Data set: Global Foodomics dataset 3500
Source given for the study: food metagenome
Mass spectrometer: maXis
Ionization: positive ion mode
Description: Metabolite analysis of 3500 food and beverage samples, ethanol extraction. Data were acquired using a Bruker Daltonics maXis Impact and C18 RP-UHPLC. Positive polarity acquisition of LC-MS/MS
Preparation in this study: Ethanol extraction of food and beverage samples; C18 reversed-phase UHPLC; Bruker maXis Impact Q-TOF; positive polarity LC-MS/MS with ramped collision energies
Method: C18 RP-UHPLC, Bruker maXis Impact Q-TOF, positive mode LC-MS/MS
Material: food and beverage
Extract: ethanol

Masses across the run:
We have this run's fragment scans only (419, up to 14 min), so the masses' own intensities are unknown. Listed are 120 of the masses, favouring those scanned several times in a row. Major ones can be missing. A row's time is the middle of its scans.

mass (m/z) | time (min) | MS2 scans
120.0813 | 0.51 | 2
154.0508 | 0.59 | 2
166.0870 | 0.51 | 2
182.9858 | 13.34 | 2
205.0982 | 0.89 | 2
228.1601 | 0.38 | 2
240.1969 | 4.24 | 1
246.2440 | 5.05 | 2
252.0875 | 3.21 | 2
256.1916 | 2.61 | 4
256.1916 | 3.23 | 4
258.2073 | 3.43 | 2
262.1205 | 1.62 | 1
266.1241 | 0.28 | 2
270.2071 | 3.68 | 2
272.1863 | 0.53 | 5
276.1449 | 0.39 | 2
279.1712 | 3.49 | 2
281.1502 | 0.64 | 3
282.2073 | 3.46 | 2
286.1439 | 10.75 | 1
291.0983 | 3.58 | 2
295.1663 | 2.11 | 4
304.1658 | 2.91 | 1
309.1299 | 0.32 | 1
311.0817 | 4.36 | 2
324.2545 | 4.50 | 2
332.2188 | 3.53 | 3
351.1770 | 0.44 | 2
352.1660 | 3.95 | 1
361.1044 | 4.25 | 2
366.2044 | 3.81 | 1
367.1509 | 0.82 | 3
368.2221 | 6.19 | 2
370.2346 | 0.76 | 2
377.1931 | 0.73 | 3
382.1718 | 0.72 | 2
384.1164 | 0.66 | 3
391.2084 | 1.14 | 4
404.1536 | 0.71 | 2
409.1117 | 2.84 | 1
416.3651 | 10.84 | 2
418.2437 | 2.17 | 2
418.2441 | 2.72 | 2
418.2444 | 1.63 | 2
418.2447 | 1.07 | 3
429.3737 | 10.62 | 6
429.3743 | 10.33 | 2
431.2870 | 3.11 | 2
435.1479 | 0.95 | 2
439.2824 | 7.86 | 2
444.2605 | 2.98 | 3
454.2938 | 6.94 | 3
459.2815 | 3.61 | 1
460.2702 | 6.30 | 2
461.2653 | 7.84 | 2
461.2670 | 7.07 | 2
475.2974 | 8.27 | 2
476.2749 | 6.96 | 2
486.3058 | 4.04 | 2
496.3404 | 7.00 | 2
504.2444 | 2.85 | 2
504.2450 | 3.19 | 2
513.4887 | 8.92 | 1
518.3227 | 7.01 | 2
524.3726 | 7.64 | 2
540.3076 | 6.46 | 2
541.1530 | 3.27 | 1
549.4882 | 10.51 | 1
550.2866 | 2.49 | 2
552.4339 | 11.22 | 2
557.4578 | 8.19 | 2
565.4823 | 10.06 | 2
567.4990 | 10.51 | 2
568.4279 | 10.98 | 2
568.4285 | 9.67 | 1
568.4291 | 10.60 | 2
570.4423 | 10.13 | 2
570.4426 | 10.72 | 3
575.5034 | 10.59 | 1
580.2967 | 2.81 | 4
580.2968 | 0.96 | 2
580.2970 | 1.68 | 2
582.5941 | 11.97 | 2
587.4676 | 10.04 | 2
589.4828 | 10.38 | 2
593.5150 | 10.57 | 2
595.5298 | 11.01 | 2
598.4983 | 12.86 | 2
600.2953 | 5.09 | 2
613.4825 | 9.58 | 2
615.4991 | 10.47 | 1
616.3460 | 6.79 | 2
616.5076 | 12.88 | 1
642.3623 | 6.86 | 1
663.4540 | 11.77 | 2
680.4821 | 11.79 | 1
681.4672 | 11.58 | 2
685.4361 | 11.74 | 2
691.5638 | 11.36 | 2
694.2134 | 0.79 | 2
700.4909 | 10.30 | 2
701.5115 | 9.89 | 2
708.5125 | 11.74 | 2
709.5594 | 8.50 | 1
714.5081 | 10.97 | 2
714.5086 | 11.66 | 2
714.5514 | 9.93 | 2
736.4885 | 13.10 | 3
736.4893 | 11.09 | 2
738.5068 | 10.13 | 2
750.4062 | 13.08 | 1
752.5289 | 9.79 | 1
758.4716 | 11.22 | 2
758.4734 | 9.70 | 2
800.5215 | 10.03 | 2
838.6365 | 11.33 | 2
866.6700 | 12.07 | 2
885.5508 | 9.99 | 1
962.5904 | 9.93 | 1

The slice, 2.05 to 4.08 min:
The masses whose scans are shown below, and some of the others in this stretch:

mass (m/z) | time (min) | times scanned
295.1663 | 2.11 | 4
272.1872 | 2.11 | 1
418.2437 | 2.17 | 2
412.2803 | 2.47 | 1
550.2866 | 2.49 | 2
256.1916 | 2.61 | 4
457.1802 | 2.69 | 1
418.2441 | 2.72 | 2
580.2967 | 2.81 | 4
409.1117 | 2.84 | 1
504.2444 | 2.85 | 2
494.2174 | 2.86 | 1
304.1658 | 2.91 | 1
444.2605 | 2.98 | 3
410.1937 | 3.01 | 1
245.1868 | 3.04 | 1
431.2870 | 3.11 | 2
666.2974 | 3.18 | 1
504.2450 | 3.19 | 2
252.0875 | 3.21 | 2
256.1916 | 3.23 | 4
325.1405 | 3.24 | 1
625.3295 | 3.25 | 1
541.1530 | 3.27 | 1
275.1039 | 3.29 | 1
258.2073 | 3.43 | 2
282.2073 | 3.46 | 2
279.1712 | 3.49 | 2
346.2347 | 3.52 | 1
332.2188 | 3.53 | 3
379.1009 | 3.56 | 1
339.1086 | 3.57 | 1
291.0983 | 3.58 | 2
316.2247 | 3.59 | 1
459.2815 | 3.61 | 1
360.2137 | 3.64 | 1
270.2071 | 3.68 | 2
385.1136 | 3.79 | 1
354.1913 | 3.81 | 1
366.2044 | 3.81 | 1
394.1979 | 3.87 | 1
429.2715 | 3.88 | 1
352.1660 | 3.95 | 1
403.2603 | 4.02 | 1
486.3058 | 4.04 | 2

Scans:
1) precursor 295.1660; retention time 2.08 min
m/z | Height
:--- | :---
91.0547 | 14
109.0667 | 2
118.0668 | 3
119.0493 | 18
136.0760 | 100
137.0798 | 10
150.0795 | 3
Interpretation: [M+H]+ of C15H22N2O4: H-Tyr-Leu-OH, CC(C)CC(NC(=O)C(N)Cc1ccc(O)cc1)C(=O)O, or an isomer much like it. Confidence 0.95. Likely class: Carboxylic acids and derivatives.
Ranked candidates for C15H22N2O4 [M+H]+: 0.41 H-Tyr-Leu-OH, CC(C)CC(NC(=O)C(N)Cc1ccc(O)cc1)C(=O)O | 0.09 H-Tyr-Ile-OH, CCC(C)C(NC(=O)C(N)Cc1ccc(O)cc1)C(=O)O | 0.50 none of these
Assigned peaks: 91.0547 C7H7+ | 119.0493 C8H7O+ | 136.0760 C8H10NO+

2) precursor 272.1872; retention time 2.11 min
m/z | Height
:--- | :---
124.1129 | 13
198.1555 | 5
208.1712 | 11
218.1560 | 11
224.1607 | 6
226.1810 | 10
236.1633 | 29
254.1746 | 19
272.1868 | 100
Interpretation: Ion C14H26NO4+, likely [M+H]+ of C14H25NO4; structure open. Confidence 0.81.
Assigned peaks: 124.1129 C8H14N+ | 208.1712 C13H22NO+ loss of CH2O2 + H2O | 218.1560 C14H20NO+ loss of 3 H2O | 226.1810 C13H24NO2+ loss of CH2O2 | 254.1746 C14H24NO3+ loss of H2O | 272.1868 precursor

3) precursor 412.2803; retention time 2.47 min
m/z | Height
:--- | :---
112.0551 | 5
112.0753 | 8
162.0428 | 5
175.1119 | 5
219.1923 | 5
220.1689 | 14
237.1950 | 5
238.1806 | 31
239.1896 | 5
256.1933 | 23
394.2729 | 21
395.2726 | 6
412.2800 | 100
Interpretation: Ion formula probably C21H38N3O5+. Confidence 0.51.
Assigned peaks: 112.0753 C6H10NO+ | 162.0428 C8H6N2O2+• | 175.1119 C12H15O+ | 238.1806 C14H24NO2+ | 256.1933 C14H26NO3+ | 394.2729 C21H36N3O4+ loss of H2O | 412.2800 precursor

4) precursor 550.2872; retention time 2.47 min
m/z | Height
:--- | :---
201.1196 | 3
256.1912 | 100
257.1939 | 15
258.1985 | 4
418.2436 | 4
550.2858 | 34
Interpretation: Formula candidates: C29H44NO7S+ 0.09.

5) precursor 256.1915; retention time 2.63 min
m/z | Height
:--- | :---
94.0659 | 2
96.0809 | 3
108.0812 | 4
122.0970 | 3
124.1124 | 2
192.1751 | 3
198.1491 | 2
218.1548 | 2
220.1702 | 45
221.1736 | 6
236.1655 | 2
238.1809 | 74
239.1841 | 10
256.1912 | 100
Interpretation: Ion C14H26NO3+, likely [M+H]+ of C14H25NO3; structure open. Confidence 0.93.
Assigned peaks: 96.0809 C6H10N+ | 108.0812 C7H10N+ | 220.1702 C14H22NO+ loss of 2 H2O | 238.1809 C14H24NO2+ loss of H2O | 256.1912 precursor

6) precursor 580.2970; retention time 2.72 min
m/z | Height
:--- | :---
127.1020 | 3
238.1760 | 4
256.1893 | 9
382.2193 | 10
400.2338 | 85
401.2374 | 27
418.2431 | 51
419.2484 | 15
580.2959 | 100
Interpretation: Ion formula probably C26H46NO13+. Confidence 0.60.
Assigned peaks: 400.2338 C20H34NO7+ | 418.2431 C20H36NO8+ | 580.2959 precursor

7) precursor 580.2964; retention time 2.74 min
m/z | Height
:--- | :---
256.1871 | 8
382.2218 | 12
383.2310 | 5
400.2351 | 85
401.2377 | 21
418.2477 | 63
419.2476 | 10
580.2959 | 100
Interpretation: Ion formula probably C26H46NO13+. Confidence 0.60.
Assigned peaks: 383.2310 C17H35O9+ | 400.2351 C20H34NO7+ | 418.2477 C20H36NO8+ | 580.2959 precursor

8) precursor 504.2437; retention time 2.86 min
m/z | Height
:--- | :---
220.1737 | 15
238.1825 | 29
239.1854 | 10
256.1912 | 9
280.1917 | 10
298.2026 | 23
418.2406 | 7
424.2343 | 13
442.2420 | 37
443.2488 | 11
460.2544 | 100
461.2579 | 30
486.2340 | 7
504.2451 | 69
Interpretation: Neutral losses: CO2 to 460.2544. Formula candidates: C27H38NO6S+ 0.27.

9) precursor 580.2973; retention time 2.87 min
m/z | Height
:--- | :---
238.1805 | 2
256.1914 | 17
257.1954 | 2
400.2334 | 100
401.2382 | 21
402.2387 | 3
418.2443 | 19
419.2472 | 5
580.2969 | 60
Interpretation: Ion formula probably C26H46NO13+. Confidence 0.60.
Assigned peaks: 256.1914 C14H26NO3+ | 400.2334 C20H34NO7+ | 418.2443 C20H36NO8+ | 580.2969 precursor

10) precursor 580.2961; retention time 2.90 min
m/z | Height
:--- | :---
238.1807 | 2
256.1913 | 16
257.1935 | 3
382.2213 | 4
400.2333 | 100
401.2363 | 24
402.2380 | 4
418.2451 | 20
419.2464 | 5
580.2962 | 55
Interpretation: Ion formula probably C26H46NO13+. Confidence 0.60.
Assigned peaks: 256.1913 C14H26NO3+ | 400.2333 C20H34NO7+ | 418.2451 C20H36NO8+ | 580.2962 precursor

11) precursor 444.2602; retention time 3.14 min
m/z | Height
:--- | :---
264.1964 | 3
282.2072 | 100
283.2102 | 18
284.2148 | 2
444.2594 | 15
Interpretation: Ion formula probably C22H38NO8+. Confidence 0.67.
Assigned peaks: 282.2072 C16H28NO3+ | 444.2594 precursor

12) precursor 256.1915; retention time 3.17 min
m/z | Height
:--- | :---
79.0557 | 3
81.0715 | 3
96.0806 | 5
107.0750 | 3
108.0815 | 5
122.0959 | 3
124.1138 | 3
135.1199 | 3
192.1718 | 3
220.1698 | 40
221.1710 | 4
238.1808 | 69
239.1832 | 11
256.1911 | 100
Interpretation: Ion C14H26NO3+, likely [M+H]+ of C14H25NO3; structure open. Confidence 0.93.
Assigned peaks: 96.0806 C6H10N+ | 108.0815 C7H10N+ | 220.1698 C14H22NO+ loss of 2 H2O | 238.1808 C14H24NO2+ loss of H2O | 256.1911 precursor

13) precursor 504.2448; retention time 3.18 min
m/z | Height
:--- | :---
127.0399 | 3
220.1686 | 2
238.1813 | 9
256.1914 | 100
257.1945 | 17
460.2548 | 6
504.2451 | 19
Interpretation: Formula candidates: C27H38NO6S+ 0.10.

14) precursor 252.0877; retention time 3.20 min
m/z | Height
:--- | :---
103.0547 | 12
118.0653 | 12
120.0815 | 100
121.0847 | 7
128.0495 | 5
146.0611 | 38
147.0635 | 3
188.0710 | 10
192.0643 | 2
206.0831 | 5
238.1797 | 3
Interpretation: Tentatively n-carboxyacetyl-d-phenylalanine, O=C(O)CC(=O)NC(Cc1ccccc1)C(=O)O (C12H13NO5, [M+H]+). Confidence 0.52.
Ranked candidates for C12H13NO5 [M+H]+: 0.52 n-carboxyacetyl-d-phenylalanine, O=C(O)CC(=O)NC(Cc1ccccc1)C(=O)O | 0.48 none of these
Assigned peaks: 103.0547 C8H7+ | 118.0653 C8H8N+ | 120.0815 C8H10N+ | 128.0495 C9H6N+ | 146.0611 C9H8NO+ | 188.0710 C11H10NO2+ loss of CH2O2 + H2O | 206.0831 C11H12NO3+ loss of CH2O2

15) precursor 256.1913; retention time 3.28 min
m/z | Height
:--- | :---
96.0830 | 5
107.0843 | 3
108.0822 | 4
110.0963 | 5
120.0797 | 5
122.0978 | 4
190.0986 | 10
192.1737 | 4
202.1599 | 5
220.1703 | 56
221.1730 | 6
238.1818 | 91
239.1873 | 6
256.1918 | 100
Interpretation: Ion C14H26NO3+, likely [M+H]+ of C14H25NO3; structure open. Confidence 0.86.
Assigned peaks: 108.0822 C7H10N+ | 110.0963 C7H12N+ | 202.1599 C14H20N+ loss of 3 H2O | 220.1703 C14H22NO+ loss of 2 H2O | 238.1818 C14H24NO2+ loss of H2O | 256.1918 precursor

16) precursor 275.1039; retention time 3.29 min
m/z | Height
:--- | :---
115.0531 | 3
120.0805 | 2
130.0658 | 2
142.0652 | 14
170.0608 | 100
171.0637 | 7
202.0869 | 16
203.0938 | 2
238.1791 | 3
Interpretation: Ion C14H15N2O4+, likely [M+H]+ of C14H14N2O4; structure open. Confidence 0.98. Likely class: Harmala alkaloids.
Ranked candidates for C14H14N2O4 [M+H]+: 0.19 COC(=O)C1NC(C(=O)O)Cc2c1[nH]c1ccccc21 (in silico) | 0.81 none of these
Assigned peaks: 142.0652 C10H8N+ | 170.0608 C11H8NO+ | 202.0869 C12H12NO2+ loss of C2H3NO2

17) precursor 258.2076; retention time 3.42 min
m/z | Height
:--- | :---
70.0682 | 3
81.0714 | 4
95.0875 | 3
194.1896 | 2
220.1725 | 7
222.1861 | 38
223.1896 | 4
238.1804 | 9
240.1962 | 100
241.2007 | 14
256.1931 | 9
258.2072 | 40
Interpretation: Ion C14H28NO3+, likely [M+H]+ of C14H27NO3; structure open. Confidence 0.92.
Ranked candidates for C14H27NO3 [M+H]+: 0.21 CC1NC(CCCCCCCC(=O)O)CCC1O | 0.79 none of these
Assigned peaks: 222.1861 C14H24NO+ loss of 2 H2O | 240.1962 C14H26NO2+ loss of H2O | 258.2072 precursor

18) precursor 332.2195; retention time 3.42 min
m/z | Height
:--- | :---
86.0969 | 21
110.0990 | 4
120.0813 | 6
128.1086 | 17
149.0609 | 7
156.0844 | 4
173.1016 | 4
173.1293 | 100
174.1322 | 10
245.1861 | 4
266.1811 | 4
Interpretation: Ion C15H30N3O5+, likely [M+H]+ of C15H29N3O5; structure open. Confidence 0.94. Likely class: Carboxylic acids and derivatives.
Ranked candidates for C15H29N3O5 [M+H]+: 0.16 Ser-Ile-Ile, CCC(C)C(NC(=O)C(NC(=O)C(N)CO)C(C)CC)C(=O)O | 0.10 Ser-Ile-Leu, CCC(C)C(NC(=O)C(N)CO)C(=O)NC(CC(C)C)C(=O)O | 0.04 Ser-Leu-Leu, CC(C)CC(NC(=O)C(CC(C)C)NC(=O)C(N)CO)C(=O)O | 0.04 Ser-Leu-Ile, CCC(C)C(NC(=O)C(CC(C)C)NC(=O)C(N)CO)C(=O)O | 0.66 none of these
Assigned peaks: 86.0969 C5H12N+ | 120.0813 C8H10N+ | 149.0609 C9H9O2+ | 173.1293 C8H17N2O2+ | 245.1861 C12H25N2O3+ loss of C3H5NO2

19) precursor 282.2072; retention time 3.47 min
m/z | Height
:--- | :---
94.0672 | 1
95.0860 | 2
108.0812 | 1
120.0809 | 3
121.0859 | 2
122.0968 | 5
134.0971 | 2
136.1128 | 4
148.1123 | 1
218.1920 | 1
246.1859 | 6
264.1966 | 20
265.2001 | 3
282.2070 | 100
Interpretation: Ion C16H28NO3+, likely [M+H]+ of C16H27NO3; structure open. Confidence 0.71.
Assigned peaks: 95.0860 C7H11+ | 108.0812 C7H10N+ | 120.0809 C8H10N+ | 121.0859 C5H13O3+ | 122.0968 C8H12N+ | 134.0971 C9H12N+ | 136.1128 C9H14N+ | 148.1123 C10H14N+ | 218.1920 C15H24N+ loss of CH2O2 + H2O | 246.1859 C16H24NO+ loss of 2 H2O | 264.1966 C16H26NO2+ loss of H2O | 282.2070 precursor

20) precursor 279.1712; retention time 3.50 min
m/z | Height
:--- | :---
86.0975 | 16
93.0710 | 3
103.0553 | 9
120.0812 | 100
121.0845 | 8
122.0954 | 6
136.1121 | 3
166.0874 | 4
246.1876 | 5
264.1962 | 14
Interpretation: Tentatively H-Phe-Leu-OH, CC(C)CC(NC(=O)C(N)Cc1ccccc1)C(=O)O or a related isomer (C15H22N2O3, [M+H]+). Confidence 0.53. Likely class: Carboxylic acids and derivatives.
Assigned peaks: 86.0975 C5H12N+ | 103.0553 C8H7+ | 120.0812 C8H10N+

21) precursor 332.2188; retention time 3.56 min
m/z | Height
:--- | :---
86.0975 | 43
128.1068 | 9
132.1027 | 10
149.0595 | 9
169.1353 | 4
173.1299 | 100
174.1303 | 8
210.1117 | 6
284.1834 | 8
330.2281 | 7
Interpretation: Ion C15H30N3O5+, likely [M+H]+ of C15H29N3O5; structure open. Confidence 0.95. Likely class: Carboxylic acids and derivatives.
Ranked candidates for C15H29N3O5 [M+H]+: 0.16 Ser-Ile-Ile, CCC(C)C(NC(=O)C(NC(=O)C(N)CO)C(C)CC)C(=O)O | 0.10 Ser-Ile-Leu, CCC(C)C(NC(=O)C(N)CO)C(=O)NC(CC(C)C)C(=O)O | 0.04 Ser-Leu-Leu, CC(C)CC(NC(=O)C(CC(C)C)NC(=O)C(N)CO)C(=O)O | 0.04 Ser-Leu-Ile, CCC(C)C(NC(=O)C(CC(C)C)NC(=O)C(N)CO)C(=O)O | 0.66 none of these
Assigned peaks: 86.0975 C5H12N+ | 128.1068 C7H14NO+ | 132.1027 C6H14NO2+ | 149.0595 C9H9O2+ | 169.1353 C9H17N2O+ | 173.1299 C8H17N2O2+

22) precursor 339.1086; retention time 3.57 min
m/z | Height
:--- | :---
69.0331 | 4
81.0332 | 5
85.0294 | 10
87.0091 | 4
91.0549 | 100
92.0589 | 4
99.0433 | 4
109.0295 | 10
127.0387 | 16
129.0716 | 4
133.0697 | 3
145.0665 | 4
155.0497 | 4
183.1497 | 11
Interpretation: Ion formula C16H19O8+; adduct and structure open. Confidence 1.00.
Assigned peaks: 81.0332 C5H5O+ | 85.0294 C4H5O2+ | 91.0549 C7H7+ | 109.0295 C6H5O2+ | 127.0387 C6H7O3+

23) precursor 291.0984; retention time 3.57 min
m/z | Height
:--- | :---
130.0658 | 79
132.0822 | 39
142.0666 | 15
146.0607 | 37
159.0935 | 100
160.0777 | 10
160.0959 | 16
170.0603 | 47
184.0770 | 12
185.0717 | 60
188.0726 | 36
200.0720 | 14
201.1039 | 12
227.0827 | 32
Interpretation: Ion formula C14H15N2O5+; adduct and structure open. Confidence 1.00. Likely class: Carboxylic acids and derivatives.
Assigned peaks: 130.0658 C9H8N+ | 132.0822 C9H10N+ | 142.0666 C10H8N+ | 146.0607 C9H8NO+ | 170.0603 C11H8NO+ | 184.0770 C12H10NO+ | 185.0717 C11H9N2O+ | 188.0726 C11H10NO2+ | 200.0720 C12H10NO2+ loss of C2H5NO3 | 201.1039 C12H13N2O+ loss of C2H2O4 | 227.0827 C13H11N2O2+ loss of CH2O2 + H2O

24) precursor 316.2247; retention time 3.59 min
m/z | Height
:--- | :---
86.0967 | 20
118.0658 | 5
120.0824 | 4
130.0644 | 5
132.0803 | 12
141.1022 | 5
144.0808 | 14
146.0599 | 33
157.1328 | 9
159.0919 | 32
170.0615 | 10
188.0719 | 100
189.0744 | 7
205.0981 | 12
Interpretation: Ion formula probably C15H30N3O4+. Some main peaks are unassigned, so the spectrum may be mixed.

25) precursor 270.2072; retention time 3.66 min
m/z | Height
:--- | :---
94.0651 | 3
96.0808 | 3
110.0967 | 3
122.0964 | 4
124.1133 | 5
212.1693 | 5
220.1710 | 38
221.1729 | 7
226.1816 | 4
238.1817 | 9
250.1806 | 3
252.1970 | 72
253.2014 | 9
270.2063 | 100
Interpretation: Ion C15H28NO3+, likely [M+H]+ of C15H27NO3; structure open. Confidence 0.96.
Assigned peaks: 94.0651 C6H8N+ | 96.0808 C6H10N+ | 122.0964 C8H12N+ | 124.1133 C8H14N+ | 220.1710 C14H22NO+ | 226.1816 C13H24NO2+ loss of C2H4O | 238.1817 C14H24NO2+ loss of CH4O | 252.1970 C15H26NO2+ loss of H2O | 270.2063 precursor

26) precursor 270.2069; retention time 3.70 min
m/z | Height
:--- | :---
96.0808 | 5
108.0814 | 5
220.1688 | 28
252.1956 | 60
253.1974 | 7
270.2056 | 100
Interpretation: Ion formula probably C15H28NO3+. Confidence 0.78.
Assigned peaks: 96.0808 C6H10N+ | 108.0814 C7H10N+ | 252.1956 C15H26NO2+ loss of H2O | 270.2056 precursor

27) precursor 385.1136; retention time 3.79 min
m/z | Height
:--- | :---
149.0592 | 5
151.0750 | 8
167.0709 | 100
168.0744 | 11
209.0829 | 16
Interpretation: Ion formula probably C17H21O10+. Confidence 0.88.
Assigned peaks: 167.0709 C9H11O3+ | 209.0829 C11H13O4+

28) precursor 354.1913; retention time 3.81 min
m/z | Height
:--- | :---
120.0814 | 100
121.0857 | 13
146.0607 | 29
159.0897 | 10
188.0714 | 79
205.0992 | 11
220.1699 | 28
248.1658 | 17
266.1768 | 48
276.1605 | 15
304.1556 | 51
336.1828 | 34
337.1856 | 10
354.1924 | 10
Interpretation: Ion formula probably C18H28NO6+. Confidence 0.64.
Ranked candidates for C18H27NO6 [M+H]+: 0.16 Bisline, CCC1(O)CC(C)C(C)(O)C(=O)OCC2=CCN3CCC(OC1=O)C23 | 0.09 Axillaridine, CCC1(O)C(=O)OCC2=CCN3CCC(OC(=O)C(C(C)C)C1O)C23 | 0.75 none of these
Assigned peaks: 120.0814 C8H10N+ | 146.0607 C9H8NO+ | 188.0714 C11H10NO2+ | 220.1699 C14H22NO+ | 248.1658 C15H22NO2+ | 266.1768 C15H24NO3+ loss of C3H4O3 | 276.1605 C16H22NO3+ loss of C2H6O3 | 304.1556 C17H22NO4+ | 336.1828 C18H26NO5+ loss of H2O | 354.1924 precursor

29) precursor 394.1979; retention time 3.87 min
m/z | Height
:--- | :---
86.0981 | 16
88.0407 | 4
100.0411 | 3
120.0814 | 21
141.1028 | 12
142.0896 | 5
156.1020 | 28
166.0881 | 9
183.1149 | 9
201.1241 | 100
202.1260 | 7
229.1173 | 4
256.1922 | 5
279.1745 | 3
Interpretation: Tentatively Asp-Ile-Phe, CCC(C)C(NC(=O)C(N)CC(=O)O)C(=O)NC(Cc1ccccc1)C(=O)O or a related isomer (C19H27N3O6, [M+H]+). Confidence 0.52. Likely class: Polypeptides.
Assigned peaks: 88.0407 C3H6NO2+ | 120.0814 C8H10N+ | 141.1028 C7H13N2O+ | 156.1020 C8H14NO2+ | 201.1241 C9H17N2O3+

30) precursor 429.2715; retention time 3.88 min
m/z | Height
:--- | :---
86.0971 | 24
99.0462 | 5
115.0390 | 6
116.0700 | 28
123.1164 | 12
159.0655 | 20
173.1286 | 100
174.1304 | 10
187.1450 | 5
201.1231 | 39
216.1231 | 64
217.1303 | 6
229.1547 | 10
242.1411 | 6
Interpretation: Ion C20H37N4O6+, likely [M+H]+ of C20H36N4O6; structure open. Confidence 0.84.
Assigned peaks: 86.0971 C5H12N+ | 115.0390 C5H7O3+ | 123.1164 C9H15+ | 159.0655 C7H11O4+ | 173.1286 C8H17N2O2+ | 187.1450 C9H19N2O2+ | 201.1231 C9H17N2O3+ | 216.1231 C10H18NO4+ | 217.1303 C8H17N4O3+ | 229.1547 C11H21N2O3+ | 242.1411 C12H20NO4+

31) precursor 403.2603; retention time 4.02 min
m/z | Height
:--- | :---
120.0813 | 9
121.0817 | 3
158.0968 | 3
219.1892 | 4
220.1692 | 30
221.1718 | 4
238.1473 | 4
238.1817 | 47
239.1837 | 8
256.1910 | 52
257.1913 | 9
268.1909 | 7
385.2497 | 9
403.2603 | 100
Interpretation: Ion formula probably C23H35N2O4+. Confidence 0.74.
Assigned peaks: 120.0813 C8H10N+ | 158.0968 C11H12N+ | 220.1692 C14H22NO+ | 238.1817 C14H24NO2+ | 256.1910 C14H26NO3+ | 257.1913 C18H25O+ | 268.1909 C15H26NO3+ | 385.2497 C23H33N2O3+ loss of H2O | 403.2603 precursor

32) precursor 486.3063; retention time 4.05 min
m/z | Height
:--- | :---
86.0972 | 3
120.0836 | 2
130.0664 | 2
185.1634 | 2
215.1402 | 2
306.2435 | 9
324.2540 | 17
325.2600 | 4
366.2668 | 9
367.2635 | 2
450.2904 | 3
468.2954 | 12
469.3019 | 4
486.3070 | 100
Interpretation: Neutral losses: H2O to 468.2954, C6H10O5 to 324.2540, C6H12O6 to 306.2435. Small ions: 130.0664 C9H8N+, 86.0972 C5H12N+.

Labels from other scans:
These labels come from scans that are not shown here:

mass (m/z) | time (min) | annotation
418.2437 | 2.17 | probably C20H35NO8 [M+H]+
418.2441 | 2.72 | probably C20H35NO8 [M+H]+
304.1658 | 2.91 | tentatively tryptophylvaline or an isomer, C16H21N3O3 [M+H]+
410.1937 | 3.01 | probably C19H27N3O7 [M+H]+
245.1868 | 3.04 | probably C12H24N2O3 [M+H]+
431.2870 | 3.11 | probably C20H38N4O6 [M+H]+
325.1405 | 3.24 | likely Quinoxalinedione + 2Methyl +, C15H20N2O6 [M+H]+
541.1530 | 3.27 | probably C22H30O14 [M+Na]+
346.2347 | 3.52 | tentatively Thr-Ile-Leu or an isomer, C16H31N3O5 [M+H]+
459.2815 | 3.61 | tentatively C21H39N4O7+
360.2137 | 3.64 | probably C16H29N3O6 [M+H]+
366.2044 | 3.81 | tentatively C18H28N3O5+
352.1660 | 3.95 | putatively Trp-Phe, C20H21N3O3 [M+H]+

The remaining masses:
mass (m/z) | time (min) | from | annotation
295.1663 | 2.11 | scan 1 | H-Tyr-Leu-OH or an isomer, C15H22N2O4 [M+H]+
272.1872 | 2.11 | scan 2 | probably C14H25NO4 [M+H]+
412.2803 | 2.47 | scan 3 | tentatively C21H38N3O5+
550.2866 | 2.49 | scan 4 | unassigned
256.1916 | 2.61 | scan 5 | probably C14H25NO3 [M+H]+
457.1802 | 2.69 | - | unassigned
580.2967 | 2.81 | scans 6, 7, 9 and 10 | tentatively C26H46NO13+
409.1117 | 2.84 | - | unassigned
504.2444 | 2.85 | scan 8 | unassigned
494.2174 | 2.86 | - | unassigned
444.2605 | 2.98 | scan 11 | tentatively C22H38NO8+
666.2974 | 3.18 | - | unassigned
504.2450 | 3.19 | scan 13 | unassigned
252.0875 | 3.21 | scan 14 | tentatively n-carboxyacetyl-d-phenylalanine, C12H13NO5 [M+H]+
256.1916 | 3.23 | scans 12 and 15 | probably C14H25NO3 [M+H]+
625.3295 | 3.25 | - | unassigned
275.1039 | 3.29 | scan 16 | probably C14H14N2O4 [M+H]+
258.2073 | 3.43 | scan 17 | probably C14H27NO3 [M+H]+
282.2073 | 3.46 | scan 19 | probably C16H27NO3 [M+H]+
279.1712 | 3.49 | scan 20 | tentatively H-Phe-Leu-OH or an isomer, C15H22N2O3 [M+H]+
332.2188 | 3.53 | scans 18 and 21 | probably C15H29N3O5 [M+H]+
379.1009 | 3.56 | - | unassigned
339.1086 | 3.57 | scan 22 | C16H19O8+
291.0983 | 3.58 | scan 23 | C14H15N2O5+
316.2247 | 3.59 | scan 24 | tentatively C15H30N3O4+ (the spectrum may be mixed)
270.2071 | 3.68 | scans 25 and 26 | probably C15H27NO3 [M+H]+
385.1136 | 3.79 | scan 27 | tentatively C17H21O10+
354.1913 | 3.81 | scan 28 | tentatively C18H28NO6+
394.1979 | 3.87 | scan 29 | tentatively Asp-Ile-Phe or an isomer, C19H27N3O6 [M+H]+
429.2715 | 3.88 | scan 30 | probably C20H36N4O6 [M+H]+
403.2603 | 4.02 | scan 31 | tentatively C23H35N2O4+
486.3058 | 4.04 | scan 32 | unassigned